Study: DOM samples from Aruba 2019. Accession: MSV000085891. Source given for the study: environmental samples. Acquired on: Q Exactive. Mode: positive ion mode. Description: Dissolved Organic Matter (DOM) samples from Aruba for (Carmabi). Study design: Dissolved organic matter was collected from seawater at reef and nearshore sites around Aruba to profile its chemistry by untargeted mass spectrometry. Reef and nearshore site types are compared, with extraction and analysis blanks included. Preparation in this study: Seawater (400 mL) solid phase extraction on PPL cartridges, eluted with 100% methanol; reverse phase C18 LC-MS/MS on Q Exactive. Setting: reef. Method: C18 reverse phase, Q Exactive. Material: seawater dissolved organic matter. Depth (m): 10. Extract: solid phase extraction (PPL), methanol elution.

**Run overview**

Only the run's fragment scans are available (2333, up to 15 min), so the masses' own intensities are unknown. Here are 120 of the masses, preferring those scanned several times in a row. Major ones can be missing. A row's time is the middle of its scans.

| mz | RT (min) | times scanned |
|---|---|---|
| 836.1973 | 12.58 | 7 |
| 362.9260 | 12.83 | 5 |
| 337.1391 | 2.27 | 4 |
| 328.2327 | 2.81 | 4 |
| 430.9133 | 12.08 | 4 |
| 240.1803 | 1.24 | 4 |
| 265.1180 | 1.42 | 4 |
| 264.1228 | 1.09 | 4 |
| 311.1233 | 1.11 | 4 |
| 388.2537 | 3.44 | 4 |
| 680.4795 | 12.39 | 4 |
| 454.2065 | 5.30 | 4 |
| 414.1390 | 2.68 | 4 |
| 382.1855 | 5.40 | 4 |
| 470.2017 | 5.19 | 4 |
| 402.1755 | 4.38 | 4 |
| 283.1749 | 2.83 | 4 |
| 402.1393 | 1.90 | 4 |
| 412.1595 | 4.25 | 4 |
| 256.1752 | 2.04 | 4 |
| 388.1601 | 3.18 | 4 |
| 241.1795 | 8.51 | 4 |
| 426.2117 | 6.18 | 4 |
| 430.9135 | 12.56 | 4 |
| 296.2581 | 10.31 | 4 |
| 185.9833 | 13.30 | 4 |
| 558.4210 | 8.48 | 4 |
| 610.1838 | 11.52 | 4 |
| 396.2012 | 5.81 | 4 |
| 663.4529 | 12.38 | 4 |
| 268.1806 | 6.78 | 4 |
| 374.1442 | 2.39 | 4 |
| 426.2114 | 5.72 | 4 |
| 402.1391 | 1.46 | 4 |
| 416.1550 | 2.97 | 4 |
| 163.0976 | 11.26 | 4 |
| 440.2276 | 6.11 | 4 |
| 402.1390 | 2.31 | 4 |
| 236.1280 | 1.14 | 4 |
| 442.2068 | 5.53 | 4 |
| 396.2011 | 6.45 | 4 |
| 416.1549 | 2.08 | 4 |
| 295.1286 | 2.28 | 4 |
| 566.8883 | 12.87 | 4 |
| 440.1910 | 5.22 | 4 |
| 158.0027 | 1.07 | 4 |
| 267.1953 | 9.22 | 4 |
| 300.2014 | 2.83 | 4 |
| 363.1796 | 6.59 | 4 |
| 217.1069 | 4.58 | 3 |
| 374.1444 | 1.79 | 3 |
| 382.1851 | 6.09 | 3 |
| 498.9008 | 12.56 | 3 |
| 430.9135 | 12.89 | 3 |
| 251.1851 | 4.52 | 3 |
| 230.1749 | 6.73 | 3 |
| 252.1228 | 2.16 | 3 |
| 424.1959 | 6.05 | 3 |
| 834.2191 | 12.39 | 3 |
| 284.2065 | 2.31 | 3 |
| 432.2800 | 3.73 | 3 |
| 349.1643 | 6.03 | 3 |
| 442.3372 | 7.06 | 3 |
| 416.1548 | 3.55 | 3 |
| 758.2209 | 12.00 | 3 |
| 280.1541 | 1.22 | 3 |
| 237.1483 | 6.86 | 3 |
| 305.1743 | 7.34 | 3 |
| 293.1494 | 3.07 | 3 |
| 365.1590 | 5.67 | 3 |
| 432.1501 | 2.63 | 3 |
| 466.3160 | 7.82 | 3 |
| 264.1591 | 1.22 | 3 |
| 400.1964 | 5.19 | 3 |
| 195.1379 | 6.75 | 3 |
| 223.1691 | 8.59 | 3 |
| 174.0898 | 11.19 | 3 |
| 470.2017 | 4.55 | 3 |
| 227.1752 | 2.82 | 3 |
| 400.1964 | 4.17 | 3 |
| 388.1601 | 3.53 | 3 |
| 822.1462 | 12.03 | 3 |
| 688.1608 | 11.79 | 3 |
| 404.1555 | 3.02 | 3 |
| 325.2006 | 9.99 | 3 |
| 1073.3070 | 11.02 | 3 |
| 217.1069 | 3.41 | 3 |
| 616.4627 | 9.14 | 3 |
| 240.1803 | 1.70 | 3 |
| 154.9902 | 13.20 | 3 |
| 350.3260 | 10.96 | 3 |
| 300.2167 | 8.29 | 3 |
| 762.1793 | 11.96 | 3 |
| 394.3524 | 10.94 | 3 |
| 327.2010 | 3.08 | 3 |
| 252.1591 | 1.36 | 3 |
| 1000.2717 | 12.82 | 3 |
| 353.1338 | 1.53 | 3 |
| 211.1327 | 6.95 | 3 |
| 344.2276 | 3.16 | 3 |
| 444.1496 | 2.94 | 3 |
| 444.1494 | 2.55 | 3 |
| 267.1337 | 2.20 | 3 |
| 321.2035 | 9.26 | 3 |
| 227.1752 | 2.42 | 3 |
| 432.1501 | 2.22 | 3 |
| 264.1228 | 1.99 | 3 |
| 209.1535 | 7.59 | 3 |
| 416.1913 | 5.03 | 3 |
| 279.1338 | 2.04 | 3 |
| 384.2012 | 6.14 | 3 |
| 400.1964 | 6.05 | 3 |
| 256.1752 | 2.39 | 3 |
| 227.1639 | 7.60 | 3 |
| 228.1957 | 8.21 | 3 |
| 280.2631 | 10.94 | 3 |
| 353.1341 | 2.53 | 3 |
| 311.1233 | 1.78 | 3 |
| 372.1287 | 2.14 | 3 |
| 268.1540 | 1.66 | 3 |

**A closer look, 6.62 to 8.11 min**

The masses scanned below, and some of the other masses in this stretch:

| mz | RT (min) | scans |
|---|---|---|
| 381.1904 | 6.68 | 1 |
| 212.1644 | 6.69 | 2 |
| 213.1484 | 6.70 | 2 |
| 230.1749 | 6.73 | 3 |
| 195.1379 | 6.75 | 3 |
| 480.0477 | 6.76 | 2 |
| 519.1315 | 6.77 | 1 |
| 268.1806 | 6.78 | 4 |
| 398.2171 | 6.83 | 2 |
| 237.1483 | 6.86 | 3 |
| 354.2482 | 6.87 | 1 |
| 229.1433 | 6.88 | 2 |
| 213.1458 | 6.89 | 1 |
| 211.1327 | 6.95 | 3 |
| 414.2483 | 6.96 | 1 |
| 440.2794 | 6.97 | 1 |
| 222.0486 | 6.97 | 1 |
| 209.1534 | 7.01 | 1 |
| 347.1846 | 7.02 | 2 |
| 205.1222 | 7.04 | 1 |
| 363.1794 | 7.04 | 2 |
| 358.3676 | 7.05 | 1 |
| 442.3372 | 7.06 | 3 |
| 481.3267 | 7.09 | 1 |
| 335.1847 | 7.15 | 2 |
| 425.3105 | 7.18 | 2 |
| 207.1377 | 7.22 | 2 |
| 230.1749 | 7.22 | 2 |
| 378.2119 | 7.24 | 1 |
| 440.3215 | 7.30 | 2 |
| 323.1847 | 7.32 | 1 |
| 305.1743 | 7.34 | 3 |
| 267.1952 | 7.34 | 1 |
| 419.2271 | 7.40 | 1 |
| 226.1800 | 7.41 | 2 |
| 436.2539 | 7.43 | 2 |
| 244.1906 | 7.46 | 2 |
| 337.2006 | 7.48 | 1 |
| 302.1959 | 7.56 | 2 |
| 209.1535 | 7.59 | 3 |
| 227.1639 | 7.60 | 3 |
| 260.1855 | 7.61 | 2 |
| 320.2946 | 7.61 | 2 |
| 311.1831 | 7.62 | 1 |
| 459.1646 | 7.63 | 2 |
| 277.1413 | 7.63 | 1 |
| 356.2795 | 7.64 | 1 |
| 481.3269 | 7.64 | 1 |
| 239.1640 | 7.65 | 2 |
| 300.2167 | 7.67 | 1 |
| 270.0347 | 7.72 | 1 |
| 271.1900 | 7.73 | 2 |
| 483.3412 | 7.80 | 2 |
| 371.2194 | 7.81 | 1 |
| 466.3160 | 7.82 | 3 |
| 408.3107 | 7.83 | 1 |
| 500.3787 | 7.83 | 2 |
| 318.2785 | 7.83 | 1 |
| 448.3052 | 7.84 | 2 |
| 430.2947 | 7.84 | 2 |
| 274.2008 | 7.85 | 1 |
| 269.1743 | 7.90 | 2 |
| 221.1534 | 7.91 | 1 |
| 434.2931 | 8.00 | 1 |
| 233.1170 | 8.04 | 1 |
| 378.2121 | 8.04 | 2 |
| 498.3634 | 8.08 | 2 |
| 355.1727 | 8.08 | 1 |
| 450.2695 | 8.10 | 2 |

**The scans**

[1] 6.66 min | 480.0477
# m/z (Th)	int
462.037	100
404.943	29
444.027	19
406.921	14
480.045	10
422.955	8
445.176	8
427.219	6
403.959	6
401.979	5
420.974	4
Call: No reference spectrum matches. Tentative formulas, best first: C13H22NO14S2+, score 0.42; C24H15ClNO8+, score 0.36. Losses from the precursor: H2O to 462.037, 2 H2O to 444.027.

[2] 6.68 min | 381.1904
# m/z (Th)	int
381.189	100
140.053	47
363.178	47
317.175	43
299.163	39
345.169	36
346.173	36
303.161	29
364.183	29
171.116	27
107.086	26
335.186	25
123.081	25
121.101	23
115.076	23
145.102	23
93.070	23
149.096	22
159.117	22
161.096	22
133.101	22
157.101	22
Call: C20H29O7+; most likely C20H28O7 as [M+H]+. No structure assigned. Estimated probability 0.95.
Peak assignments:
- 93.070 C7H9+
- 107.086 C8H11+
- 115.076 C6H11O2+
- 121.101 C9H13+
- 123.081 C8H11O+
- 133.101 C10H13+
- 145.102 C11H13+
- 149.096 C10H13O+
- 157.101 C12H13+
- 159.117 C12H15+
- 161.096 C11H13O+
- 171.116 C13H15+
- 317.175 C19H25O4+
- 335.186 C19H27O5+
- 345.169 C20H25O5+
- 381.189 C20H29O7+ (precursor)

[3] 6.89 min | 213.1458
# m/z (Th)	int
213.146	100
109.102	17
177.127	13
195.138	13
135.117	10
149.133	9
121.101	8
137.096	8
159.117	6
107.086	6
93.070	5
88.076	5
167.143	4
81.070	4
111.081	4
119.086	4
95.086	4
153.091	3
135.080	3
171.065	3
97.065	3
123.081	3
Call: Tentative composition C10H22NaO3+. Another ion of the same compound would help confirm this.

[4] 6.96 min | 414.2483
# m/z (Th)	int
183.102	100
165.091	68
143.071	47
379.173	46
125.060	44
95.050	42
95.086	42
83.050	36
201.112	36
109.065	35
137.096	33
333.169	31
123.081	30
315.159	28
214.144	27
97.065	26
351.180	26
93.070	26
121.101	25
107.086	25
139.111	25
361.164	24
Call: C21H36NO7+; most likely C21H35NO7 as [M+H]+. No structure assigned. Estimated probability 0.87.
Peak assignments:
- 83.050 C5H7O+
- 93.070 C7H9+
- 95.050 C6H7O+
- 95.086 C7H11+
- 97.065 C6H9O+
- 107.086 C8H11+
- 109.065 C7H9O+
- 121.101 C9H13+
- 123.081 C8H11O+
- 125.060 C7H9O2+
- 137.096 C9H13O+
- 139.111 C9H15O+
- 143.071 C7H11O3+
- 165.091 C10H13O2+
- 183.102 C10H15O3+
- 214.144 C11H20NO3+
- 351.180 C19H27O6+

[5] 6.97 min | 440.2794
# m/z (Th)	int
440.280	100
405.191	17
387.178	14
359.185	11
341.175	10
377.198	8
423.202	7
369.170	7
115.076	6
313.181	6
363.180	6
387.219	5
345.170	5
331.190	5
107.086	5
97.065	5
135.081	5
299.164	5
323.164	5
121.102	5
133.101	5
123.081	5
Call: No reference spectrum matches. Formula: undetermined. Low-mass fragments fit 135.081 C9H11O+, 133.101 C10H13+, 123.081 C8H11O+, 121.102 C9H13+, 115.076 C6H11O2+, 107.086 C8H11+, 97.065 C6H9O+.

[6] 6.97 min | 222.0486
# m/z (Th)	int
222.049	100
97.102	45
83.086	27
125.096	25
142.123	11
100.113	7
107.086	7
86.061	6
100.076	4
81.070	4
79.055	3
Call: Tentatively 8-bromooctanamide, NC(=O)CCCCCCCBr (C8H16BrNO, [M+H]+). Estimated probability 0.51. Likely class: Fatty Acyls.
Structure candidates for C8H16BrNO [M+H]+, most likely first:
- 8-bromooctanamide, NC(=O)CCCCCCCBr (51%)
- other (49%)
Peak assignments:
- 79.055 C6H7+
- 81.070 C6H9+
- 83.086 C6H11+
- 86.061 C4H8NO+
- 97.102 C7H13+
- 100.076 C5H10NO+
- 100.113 C6H14N+
- 107.086 C8H11+
- 142.123 C8H16NO+
- 222.049 C8H17BrNO+ (precursor)

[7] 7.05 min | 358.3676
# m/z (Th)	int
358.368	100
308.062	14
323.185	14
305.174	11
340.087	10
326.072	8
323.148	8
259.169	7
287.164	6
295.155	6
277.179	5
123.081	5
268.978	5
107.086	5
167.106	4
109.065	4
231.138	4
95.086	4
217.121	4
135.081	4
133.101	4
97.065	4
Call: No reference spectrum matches. Formula: undetermined. Low-mass fragments fit 135.081 C9H11O+, 133.101 C10H13+, 123.081 C8H11O+, 109.065 C7H9O+, 107.086 C8H11+, 97.065 C6H9O+, 95.086 C7H11+.

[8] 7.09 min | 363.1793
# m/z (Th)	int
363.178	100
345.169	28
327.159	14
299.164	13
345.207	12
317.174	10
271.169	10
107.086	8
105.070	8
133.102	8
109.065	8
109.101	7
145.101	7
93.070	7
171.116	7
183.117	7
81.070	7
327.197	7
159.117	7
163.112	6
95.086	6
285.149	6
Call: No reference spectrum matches. Formula: undetermined. Losses from the precursor: H2O to 345.169, 2 H2O to 327.159, CH2O2 to 317.174, CH2O2 + H2O to 299.164. Low-mass fragments fit 163.112 C11H15O+, 159.117 C12H15+, 145.101 C11H13+, 133.102 C10H13+, 109.101 C8H13+, 109.065 C7H9O+, 107.086 C8H11+, 105.070 C8H9+, 95.086 C7H11+, 93.070 C7H9+, 81.070 C6H9+.

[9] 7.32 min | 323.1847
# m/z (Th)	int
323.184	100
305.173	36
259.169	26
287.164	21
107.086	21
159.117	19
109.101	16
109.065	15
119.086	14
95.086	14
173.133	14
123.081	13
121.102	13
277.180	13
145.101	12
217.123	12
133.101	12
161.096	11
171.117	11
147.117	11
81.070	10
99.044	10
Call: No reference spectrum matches. Formula: undetermined. Losses from the precursor: 2 H2O to 287.164, CH2O2 to 277.180, CH2O2 + H2O to 259.169. Low-mass fragments fit 173.133 C13H17+, 171.117 C13H15+, 159.117 C12H15+, 147.117 C11H15+, 145.101 C11H13+, 133.101 C10H13+, 123.081 C8H11O+, 121.102 C9H13+, 119.086 C9H11+, 109.101 C8H13+, 109.065 C7H9O+, 107.086 C8H11+, 99.044 C5H7O2+, 95.086 C7H11+, 81.070 C6H9+.

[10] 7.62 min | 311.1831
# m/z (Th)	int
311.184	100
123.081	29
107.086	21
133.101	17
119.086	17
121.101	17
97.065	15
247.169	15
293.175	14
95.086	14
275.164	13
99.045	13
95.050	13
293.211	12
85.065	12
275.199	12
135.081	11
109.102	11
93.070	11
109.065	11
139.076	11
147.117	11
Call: Tentative composition C15H28NaO5+. Another ion of the same compound would help confirm this. Estimated probability 0.71.
Peak assignments:
- 85.065 C5H9O+
- 93.070 C7H9+
- 95.050 C6H7O+
- 95.086 C7H11+
- 97.065 C6H9O+
- 99.045 C5H7O2+
- 107.086 C8H11+
- 109.065 C7H9O+
- 109.102 C8H13+
- 119.086 C9H11+
- 121.101 C9H13+
- 123.081 C8H11O+
- 133.101 C10H13+
- 135.081 C9H11O+
- 139.076 C8H11O2+
- 147.117 C11H15+
- 311.184 C15H28NaO5+ (precursor)

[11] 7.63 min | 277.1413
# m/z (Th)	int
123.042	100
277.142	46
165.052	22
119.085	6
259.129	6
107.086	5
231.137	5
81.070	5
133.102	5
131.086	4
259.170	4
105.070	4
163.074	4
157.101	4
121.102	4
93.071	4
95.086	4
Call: C14H22NaO4+; most likely C14H22O4 as [M+Na]+. No structure assigned. Estimated probability 0.80.
Peak assignments:
- 81.070 C6H9+
- 93.071 C7H9+
- 95.086 C7H11+
- 105.070 C8H9+
- 107.086 C8H11+
- 119.085 C9H11+
- 121.102 C9H13+
- 123.042 C5H8NaO2+
- 131.086 C10H11+
- 133.102 C10H13+
- 157.101 C12H13+
- 163.074 C8H12NaO2+
- 165.052 C7H10NaO3+
- 277.142 C14H22NaO4+ (precursor)

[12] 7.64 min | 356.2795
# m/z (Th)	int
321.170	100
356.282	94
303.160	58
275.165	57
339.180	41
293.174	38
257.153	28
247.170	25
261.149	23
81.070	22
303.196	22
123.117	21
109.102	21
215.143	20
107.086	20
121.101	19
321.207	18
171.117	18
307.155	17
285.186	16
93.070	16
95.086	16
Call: C20H38NO4+; most likely C20H34O4 as [M+NH4]+. No structure assigned. Some main peaks are unassigned, so the spectrum may be mixed.

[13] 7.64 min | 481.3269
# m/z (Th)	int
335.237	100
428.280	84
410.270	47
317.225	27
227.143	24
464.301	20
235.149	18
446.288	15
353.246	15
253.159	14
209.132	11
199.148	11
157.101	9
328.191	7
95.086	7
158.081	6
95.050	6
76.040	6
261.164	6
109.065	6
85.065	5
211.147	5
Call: Composition C26H45N2O6+; not identified further. Estimated probability 1.00. Likely class: Steroids and steroid derivatives.
Peak assignments:
- 76.040 C2H6NO2+
- 85.065 C5H9O+
- 95.050 C6H7O+
- 95.086 C7H11+
- 109.065 C7H9O+
- 157.101 C12H13+
- 158.081 C7H12NO3+
- 199.148 C15H19+
- 209.132 C16H17+
- 227.143 C16H19O+
- 235.149 C18H19+
- 253.159 C18H21O+
- 261.164 C20H21+
- 410.270 C26H36NO3+
- 428.280 C26H38NO4+
- 464.301 C26H42NO6+

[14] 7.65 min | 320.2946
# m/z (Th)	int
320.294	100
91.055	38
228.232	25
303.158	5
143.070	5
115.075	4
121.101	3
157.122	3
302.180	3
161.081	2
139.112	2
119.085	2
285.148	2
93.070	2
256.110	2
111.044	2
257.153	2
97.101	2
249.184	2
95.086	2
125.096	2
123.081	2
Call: Tentative composition C21H38NO+. This scan alone may not settle the call. Estimated probability 0.82.
Peak assignments:
- 91.055 C7H7+
- 93.070 C7H9+
- 95.086 C7H11+
- 97.101 C7H13+
- 119.085 C9H11+
- 121.101 C9H13+
- 123.081 C8H11O+
- 125.096 C8H13O+
- 139.112 C9H15O+
- 228.232 C14H30NO+
- 320.294 C21H38NO+ (precursor)

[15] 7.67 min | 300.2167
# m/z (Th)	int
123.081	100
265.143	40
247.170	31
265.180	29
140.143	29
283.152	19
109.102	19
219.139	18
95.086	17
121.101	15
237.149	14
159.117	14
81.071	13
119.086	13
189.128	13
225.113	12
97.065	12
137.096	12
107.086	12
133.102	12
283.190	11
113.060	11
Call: Composition C16H30NO4+; not identified further. Estimated probability 0.96.
Peak assignments:
- 81.071 C6H9+
- 95.086 C7H11+
- 97.065 C6H9O+
- 107.086 C8H11+
- 109.102 C8H13+
- 113.060 C6H9O2+
- 119.086 C9H11+
- 121.101 C9H13+
- 123.081 C8H11O+
- 133.102 C10H13+
- 137.096 C9H13O+
- 159.117 C12H15+
- 189.128 C13H17O+
- 219.139 C14H19O2+
- 237.149 C14H21O3+
- 247.170 C16H23O2+
- 265.180 C16H25O3+

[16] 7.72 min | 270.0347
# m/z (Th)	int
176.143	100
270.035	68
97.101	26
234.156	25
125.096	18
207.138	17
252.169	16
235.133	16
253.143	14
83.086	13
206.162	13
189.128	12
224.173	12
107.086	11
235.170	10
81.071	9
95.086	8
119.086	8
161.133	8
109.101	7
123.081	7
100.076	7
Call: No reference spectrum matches. Formula: undetermined.

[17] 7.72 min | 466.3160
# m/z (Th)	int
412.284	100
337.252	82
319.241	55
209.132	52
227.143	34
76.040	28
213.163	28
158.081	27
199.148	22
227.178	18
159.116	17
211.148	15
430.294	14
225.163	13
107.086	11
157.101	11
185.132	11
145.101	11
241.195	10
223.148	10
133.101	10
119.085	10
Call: [M+H]+, C26H43NO6, CC(CCC(=O)NCC(=O)O)C1CCC2C3C(O)CC4CC(O)CCC4(C)C3CC(O)C12C, glycocholic acid [level 2]. Belongs to Lipids and lipid-like molecules / Steroids and steroid derivatives.
Peak assignments:
- 76.040 C2H6NO2+
- 107.086 C8H11+
- 119.085 C9H11+
- 133.101 C10H13+
- 145.101 C11H13+
- 157.101 C12H13+
- 158.081 C7H12NO3+
- 159.116 C12H15+
- 185.132 C14H17+
- 199.148 C15H19+
- 209.132 C16H17+
- 211.148 C16H19+
- 223.148 C17H19+
- 227.143 C16H19O+
- 241.195 C18H25+
- 412.284 C23H40O6+•

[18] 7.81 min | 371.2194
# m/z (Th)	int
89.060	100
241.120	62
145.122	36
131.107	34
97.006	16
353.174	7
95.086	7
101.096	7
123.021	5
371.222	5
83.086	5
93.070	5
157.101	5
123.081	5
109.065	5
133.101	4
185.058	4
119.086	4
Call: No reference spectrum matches. Tentative formulas, best first: C16H36O7P+, score 0.22. Low-mass fragments fit 145.122 C8H17O2+, 131.107 C7H15O2+, 101.096 C6H13O+, 95.086 C7H11+, 89.060 C4H9O2+.

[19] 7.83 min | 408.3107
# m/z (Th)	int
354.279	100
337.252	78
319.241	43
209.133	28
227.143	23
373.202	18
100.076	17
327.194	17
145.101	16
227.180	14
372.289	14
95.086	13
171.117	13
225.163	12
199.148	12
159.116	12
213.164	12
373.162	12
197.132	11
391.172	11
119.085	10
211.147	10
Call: C24H42NO4+; most likely C24H41NO4 as [M+H]+. No structure assigned. Estimated probability 0.88. Likely class: Steroids and steroid derivatives.
Structure candidates for C24H41NO4 [M+H]+, most likely first:
- CC(CCC(N)=O)C1CCC2C3C(O)CC4CC(O)CCC4(C)C3CC(O)C12C (45%)
- CC(CCC(=O)O)C1CCC2C3C(O)CC4CC(N)CCC4(C)C3CC(O)C12C (5%)
- other (50%)
Peak assignments:
- 95.086 C7H11+
- 100.076 C5H10NO+
- 119.085 C9H11+
- 145.101 C11H13+
- 159.116 C12H15+
- 171.117 C13H15+
- 197.132 C15H17+
- 199.148 C15H19+
- 209.133 C16H17+
- 213.164 C16H21+
- 337.252 C24H33O+
- 354.279 C24H36NO+
- 372.289 C24H38NO2+

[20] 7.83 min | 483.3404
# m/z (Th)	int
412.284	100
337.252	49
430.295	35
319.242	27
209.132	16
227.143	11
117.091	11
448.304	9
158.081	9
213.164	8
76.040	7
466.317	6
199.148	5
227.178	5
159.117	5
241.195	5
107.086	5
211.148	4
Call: Appears at about the same time as scan 17, and the two masses fit one molecule, C26H43NO6, as [M+H]+ there and [M+NH4]+ here. [M+NH4]+ of C26H43NO6, probably glycocholic acid, CC(CCC(=O)NCC(=O)O)C1CCC2C3C(O)CC4CC(O)CCC4(C)C3CC(O)C12C. Estimated probability 0.71. Likely class: Steroids and steroid derivatives.
Structure candidates for C26H43NO6 [M+NH4]+, most likely first:
- glycocholic acid, CC(CCC(=O)NCC(=O)O)C1CCC2C3C(O)CC4CC(O)CCC4(C)C3CC(O)C12C (71%)
- glycohyocholic acid, CC(CCC(=O)NCC(=O)O)C1CCC2C3C(O)C(O)C4CC(O)CCC4(C)C3CCC12C (6%)
- CC(CCC(=O)NCC(=O)O)C1CCC2C3(O)CCC4CC(O)CCC4(C)C3CC(O)C12C (3%)
- other (20%)
Peak assignments:
- 76.040 C2H6NO2+
- 107.086 C8H11+
- 117.091 C6H13O2+
- 158.081 C7H12NO3+
- 159.117 C12H15+
- 199.148 C15H19+
- 209.132 C16H17+
- 211.148 C16H19+
- 213.164 C16H21+
- 227.143 C16H19O+
- 241.195 C18H25+
- 319.242 C24H31+
- 337.252 C24H33O+
- 412.284 C26H38NO3+
- 430.295 C26H40NO4+
- 466.317 C26H44NO6+

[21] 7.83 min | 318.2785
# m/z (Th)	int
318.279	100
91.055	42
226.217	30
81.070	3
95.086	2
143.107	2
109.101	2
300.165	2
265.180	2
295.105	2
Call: C21H36NO+; most likely C21H36NO as [M]+. No structure assigned. Estimated probability 0.89.
Structure candidates for C21H36NO [M]+, most likely first:
- CC(=O)CCCCCCCCCC[N+](C)(C)Cc1ccccc1 (in silico) (18%)
- other (82%)
Peak assignments:
- 81.070 C6H9+
- 91.055 C7H7+
- 95.086 C7H11+
- 109.101 C8H13+
- 226.217 C14H28NO+
- 318.279 C21H36NO+ (precursor)

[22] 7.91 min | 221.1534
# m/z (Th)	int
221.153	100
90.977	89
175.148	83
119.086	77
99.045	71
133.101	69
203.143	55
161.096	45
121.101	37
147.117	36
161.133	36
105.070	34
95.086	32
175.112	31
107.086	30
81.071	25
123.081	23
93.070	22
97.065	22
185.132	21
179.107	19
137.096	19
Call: Composition C14H21O2+; not identified further. Estimated probability 1.00.
Peak assignments:
- 81.071 C6H9+
- 93.070 C7H9+
- 95.086 C7H11+
- 97.065 C6H9O+
- 99.045 C5H7O2+
- 105.070 C8H9+
- 107.086 C8H11+
- 119.086 C9H11+
- 121.101 C9H13+
- 123.081 C8H11O+
- 133.101 C10H13+
- 137.096 C9H13O+
- 147.117 C11H15+
- 161.096 C11H13O+
- 161.133 C12H17+
- 175.112 C12H15O+
- 175.148 C13H19+
- 179.107 C11H15O2+
- 185.132 C14H17+
- 203.143 C14H19O+
- 221.153 C14H21O2+ (precursor)

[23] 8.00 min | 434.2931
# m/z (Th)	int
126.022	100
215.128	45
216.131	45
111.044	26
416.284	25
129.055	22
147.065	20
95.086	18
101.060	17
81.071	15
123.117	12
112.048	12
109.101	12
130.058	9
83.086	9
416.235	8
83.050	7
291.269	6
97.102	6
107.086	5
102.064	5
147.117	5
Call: A weak lead: FA 20:1;O amide of taurine, C22H43NO5S, [M+H]+. Estimated probability 0.72.
Peak assignments:
- 81.071 C6H9+
- 83.050 C5H7O+
- 83.086 C6H11+
- 95.086 C7H11+
- 97.102 C7H13+
- 101.060 C5H9O2+
- 107.086 C8H11+
- 109.101 C8H13+
- 111.044 C6H7O2+
- 123.117 C9H15+
- 126.022 C2H8NO3S+
- 129.055 C6H9O3+
- 147.065 C6H11O4+
- 147.117 C11H15+
- 215.128 C11H19O4+
- 291.269 C20H35O+
- 416.284 C22H42NO4S+

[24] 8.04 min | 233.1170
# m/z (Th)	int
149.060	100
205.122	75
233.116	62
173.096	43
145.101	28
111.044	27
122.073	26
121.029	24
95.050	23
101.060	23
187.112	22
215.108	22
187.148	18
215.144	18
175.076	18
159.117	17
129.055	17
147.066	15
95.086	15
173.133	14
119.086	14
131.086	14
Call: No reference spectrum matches. Formula: undetermined. Losses from the precursor: H2O to 215.108, CO to 205.122, CH2O2 to 187.112, C2H4O2 to 173.096. Low-mass fragments fit 173.133 C13H17+, 173.096 C12H13O+, 159.117 C12H15+, 145.101 C11H13+, 131.086 C10H11+, 129.055 C6H9O3+, 119.086 C9H11+, 111.044 C6H7O2+, 101.060 C5H9O2+, 95.086 C7H11+, 95.050 C6H7O+.

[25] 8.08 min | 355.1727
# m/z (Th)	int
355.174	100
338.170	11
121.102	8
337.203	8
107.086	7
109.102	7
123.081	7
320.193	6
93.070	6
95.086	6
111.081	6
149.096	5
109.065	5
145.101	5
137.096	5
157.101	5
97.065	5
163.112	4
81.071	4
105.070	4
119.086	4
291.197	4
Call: C16H28NaO7+; most likely C16H28O7 as [M+Na]+. No structure assigned. Another ion of the same compound would help confirm this. Estimated probability 0.89.
Peak assignments:
- 81.071 C6H9+
- 93.070 C7H9+
- 95.086 C7H11+
- 97.065 C6H9O+
- 105.070 C8H9+
- 107.086 C8H11+
- 109.065 C7H9O+
- 109.102 C8H13+
- 111.081 C7H11O+
- 119.086 C9H11+
- 121.102 C9H13+
- 123.081 C8H11O+
- 137.096 C9H13O+
- 145.101 C11H13+
- 149.096 C10H13O+
- 157.101 C12H13+
- 163.112 C11H15O+
- 355.174 C16H28NaO7+ (precursor)

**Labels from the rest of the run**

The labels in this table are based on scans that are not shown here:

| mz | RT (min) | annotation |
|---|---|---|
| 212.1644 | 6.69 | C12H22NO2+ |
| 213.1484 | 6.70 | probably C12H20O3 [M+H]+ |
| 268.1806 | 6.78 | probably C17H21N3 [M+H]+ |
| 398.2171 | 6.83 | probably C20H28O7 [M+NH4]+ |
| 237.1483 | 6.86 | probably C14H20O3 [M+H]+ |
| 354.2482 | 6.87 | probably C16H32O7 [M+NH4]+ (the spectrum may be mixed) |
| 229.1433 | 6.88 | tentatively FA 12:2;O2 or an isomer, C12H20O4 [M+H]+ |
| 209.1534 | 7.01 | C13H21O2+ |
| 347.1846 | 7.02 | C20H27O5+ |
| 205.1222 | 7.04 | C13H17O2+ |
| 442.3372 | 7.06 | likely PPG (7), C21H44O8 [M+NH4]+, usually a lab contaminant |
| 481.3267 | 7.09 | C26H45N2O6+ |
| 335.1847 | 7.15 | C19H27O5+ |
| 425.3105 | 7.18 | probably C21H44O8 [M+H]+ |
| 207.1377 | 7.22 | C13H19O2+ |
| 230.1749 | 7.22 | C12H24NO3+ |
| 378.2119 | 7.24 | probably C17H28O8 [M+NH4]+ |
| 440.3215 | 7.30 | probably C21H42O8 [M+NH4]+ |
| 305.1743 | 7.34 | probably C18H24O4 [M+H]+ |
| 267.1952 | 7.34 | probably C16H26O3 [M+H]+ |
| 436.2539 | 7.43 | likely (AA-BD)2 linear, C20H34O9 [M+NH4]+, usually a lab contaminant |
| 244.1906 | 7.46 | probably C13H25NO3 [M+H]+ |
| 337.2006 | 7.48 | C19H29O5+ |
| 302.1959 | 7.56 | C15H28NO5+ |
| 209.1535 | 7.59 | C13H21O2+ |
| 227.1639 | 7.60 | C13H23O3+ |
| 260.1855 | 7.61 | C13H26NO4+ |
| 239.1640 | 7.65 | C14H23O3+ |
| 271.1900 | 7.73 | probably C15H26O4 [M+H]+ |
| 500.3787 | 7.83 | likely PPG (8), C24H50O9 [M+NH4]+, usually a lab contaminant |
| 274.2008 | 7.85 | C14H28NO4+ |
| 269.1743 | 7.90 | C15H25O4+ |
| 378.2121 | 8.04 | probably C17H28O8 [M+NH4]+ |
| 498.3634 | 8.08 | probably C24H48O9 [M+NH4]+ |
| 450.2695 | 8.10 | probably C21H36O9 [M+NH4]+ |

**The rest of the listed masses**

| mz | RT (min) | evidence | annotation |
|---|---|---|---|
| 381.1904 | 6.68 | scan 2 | probably C20H28O7 [M+H]+ |
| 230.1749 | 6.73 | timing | probably [M+NH4]+ of the molecule that gives 213.1484 (C12H20O3) |
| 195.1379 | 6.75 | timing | probably [M+H-H2O]+ of the molecule that gives 213.1484 (C12H20O3) |
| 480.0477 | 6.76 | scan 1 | no label |
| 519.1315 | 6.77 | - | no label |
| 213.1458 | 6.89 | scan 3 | tentatively C10H22NaO3+ |
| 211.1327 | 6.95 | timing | probably [M+H-H2O]+ of the molecule that gives 229.1433 (tentatively FA 12:2;O2 or an isomer) |
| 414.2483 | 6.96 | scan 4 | probably C21H35NO7 [M+H]+ |
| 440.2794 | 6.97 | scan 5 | no label |
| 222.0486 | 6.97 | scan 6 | tentatively 8-bromooctanamide, C8H16BrNO [M+H]+ |
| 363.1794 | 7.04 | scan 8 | no label |
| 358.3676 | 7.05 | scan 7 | no label |
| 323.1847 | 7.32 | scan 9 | no label |
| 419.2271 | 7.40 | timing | probably [M+H]+ of the molecule that gives 436.2539 (likely (AA-BD)2 linear), usually a lab contaminant |
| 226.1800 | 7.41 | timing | probably [M+H-H2O]+ of the molecule that gives 244.1906 (C13H25NO3) |
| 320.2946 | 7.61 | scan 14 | tentatively C21H38NO+ |
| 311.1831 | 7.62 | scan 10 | tentatively C15H28NaO5+ |
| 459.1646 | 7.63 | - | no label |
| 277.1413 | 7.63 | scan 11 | probably C14H22O4 [M+Na]+ |
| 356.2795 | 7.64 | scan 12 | probably C20H34O4 [M+NH4]+ (the spectrum may be mixed) |
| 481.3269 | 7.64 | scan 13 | C26H45N2O6+ |
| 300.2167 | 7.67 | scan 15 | C16H30NO4+ |
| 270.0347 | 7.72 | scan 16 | no label |
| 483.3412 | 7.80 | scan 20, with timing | probably [M+NH4]+ of the molecule that gives 466.3160 (putatively glycocholic acid) |
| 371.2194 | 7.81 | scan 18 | no label |
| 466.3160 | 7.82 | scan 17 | putatively glycocholic acid, C26H43NO6 [M+H]+ |
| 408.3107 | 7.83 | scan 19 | probably C24H41NO4 [M+H]+ |
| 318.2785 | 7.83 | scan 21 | probably C21H36NO [M]+ |
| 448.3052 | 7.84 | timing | probably [M+H-H2O]+ of the molecule that gives 466.3160 (putatively glycocholic acid) |
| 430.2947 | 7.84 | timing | probably [M+H-2H2O]+ of the molecule that gives 466.3160 (putatively glycocholic acid) |
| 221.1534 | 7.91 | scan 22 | C14H21O2+ |
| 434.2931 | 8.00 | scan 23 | tentatively FA 20:1;O amide of taurine, C22H43NO5S [M+H]+ |
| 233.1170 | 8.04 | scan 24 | no label |
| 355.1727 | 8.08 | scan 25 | probably C16H28O7 [M+Na]+ |

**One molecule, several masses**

- At 6.70 min, 3 masses probably come from one molecule, C12H20O3: 213.1484 [M+H]+, 230.1749 [M+NH4]+ and 195.1379 [M+H-H2O]+.
- At 6.88 min, 2 masses probably come from one molecule, tentatively FA 12:2;O2 or an isomer (C12H20O4): 229.1433 [M+H]+ and 211.1327 [M+H-H2O]+.
- At 7.43 min, 2 masses probably come from one molecule, likely (AA-BD)2 linear (C20H34O9), usually a lab contaminant: 436.2539 [M+NH4]+ and 419.2271 [M+H]+.
- At 7.46 min, 2 masses probably come from one molecule, C13H25NO3: 244.1906 [M+H]+ and 226.1800 [M+H-H2O]+.
- At 7.82 min, 4 masses probably come from one molecule, putatively glycocholic acid (C26H43NO6): 466.3160 [M+H]+, 483.3412 [M+NH4]+, 448.3052 [M+H-H2O]+ and 430.2947 [M+H-2H2O]+.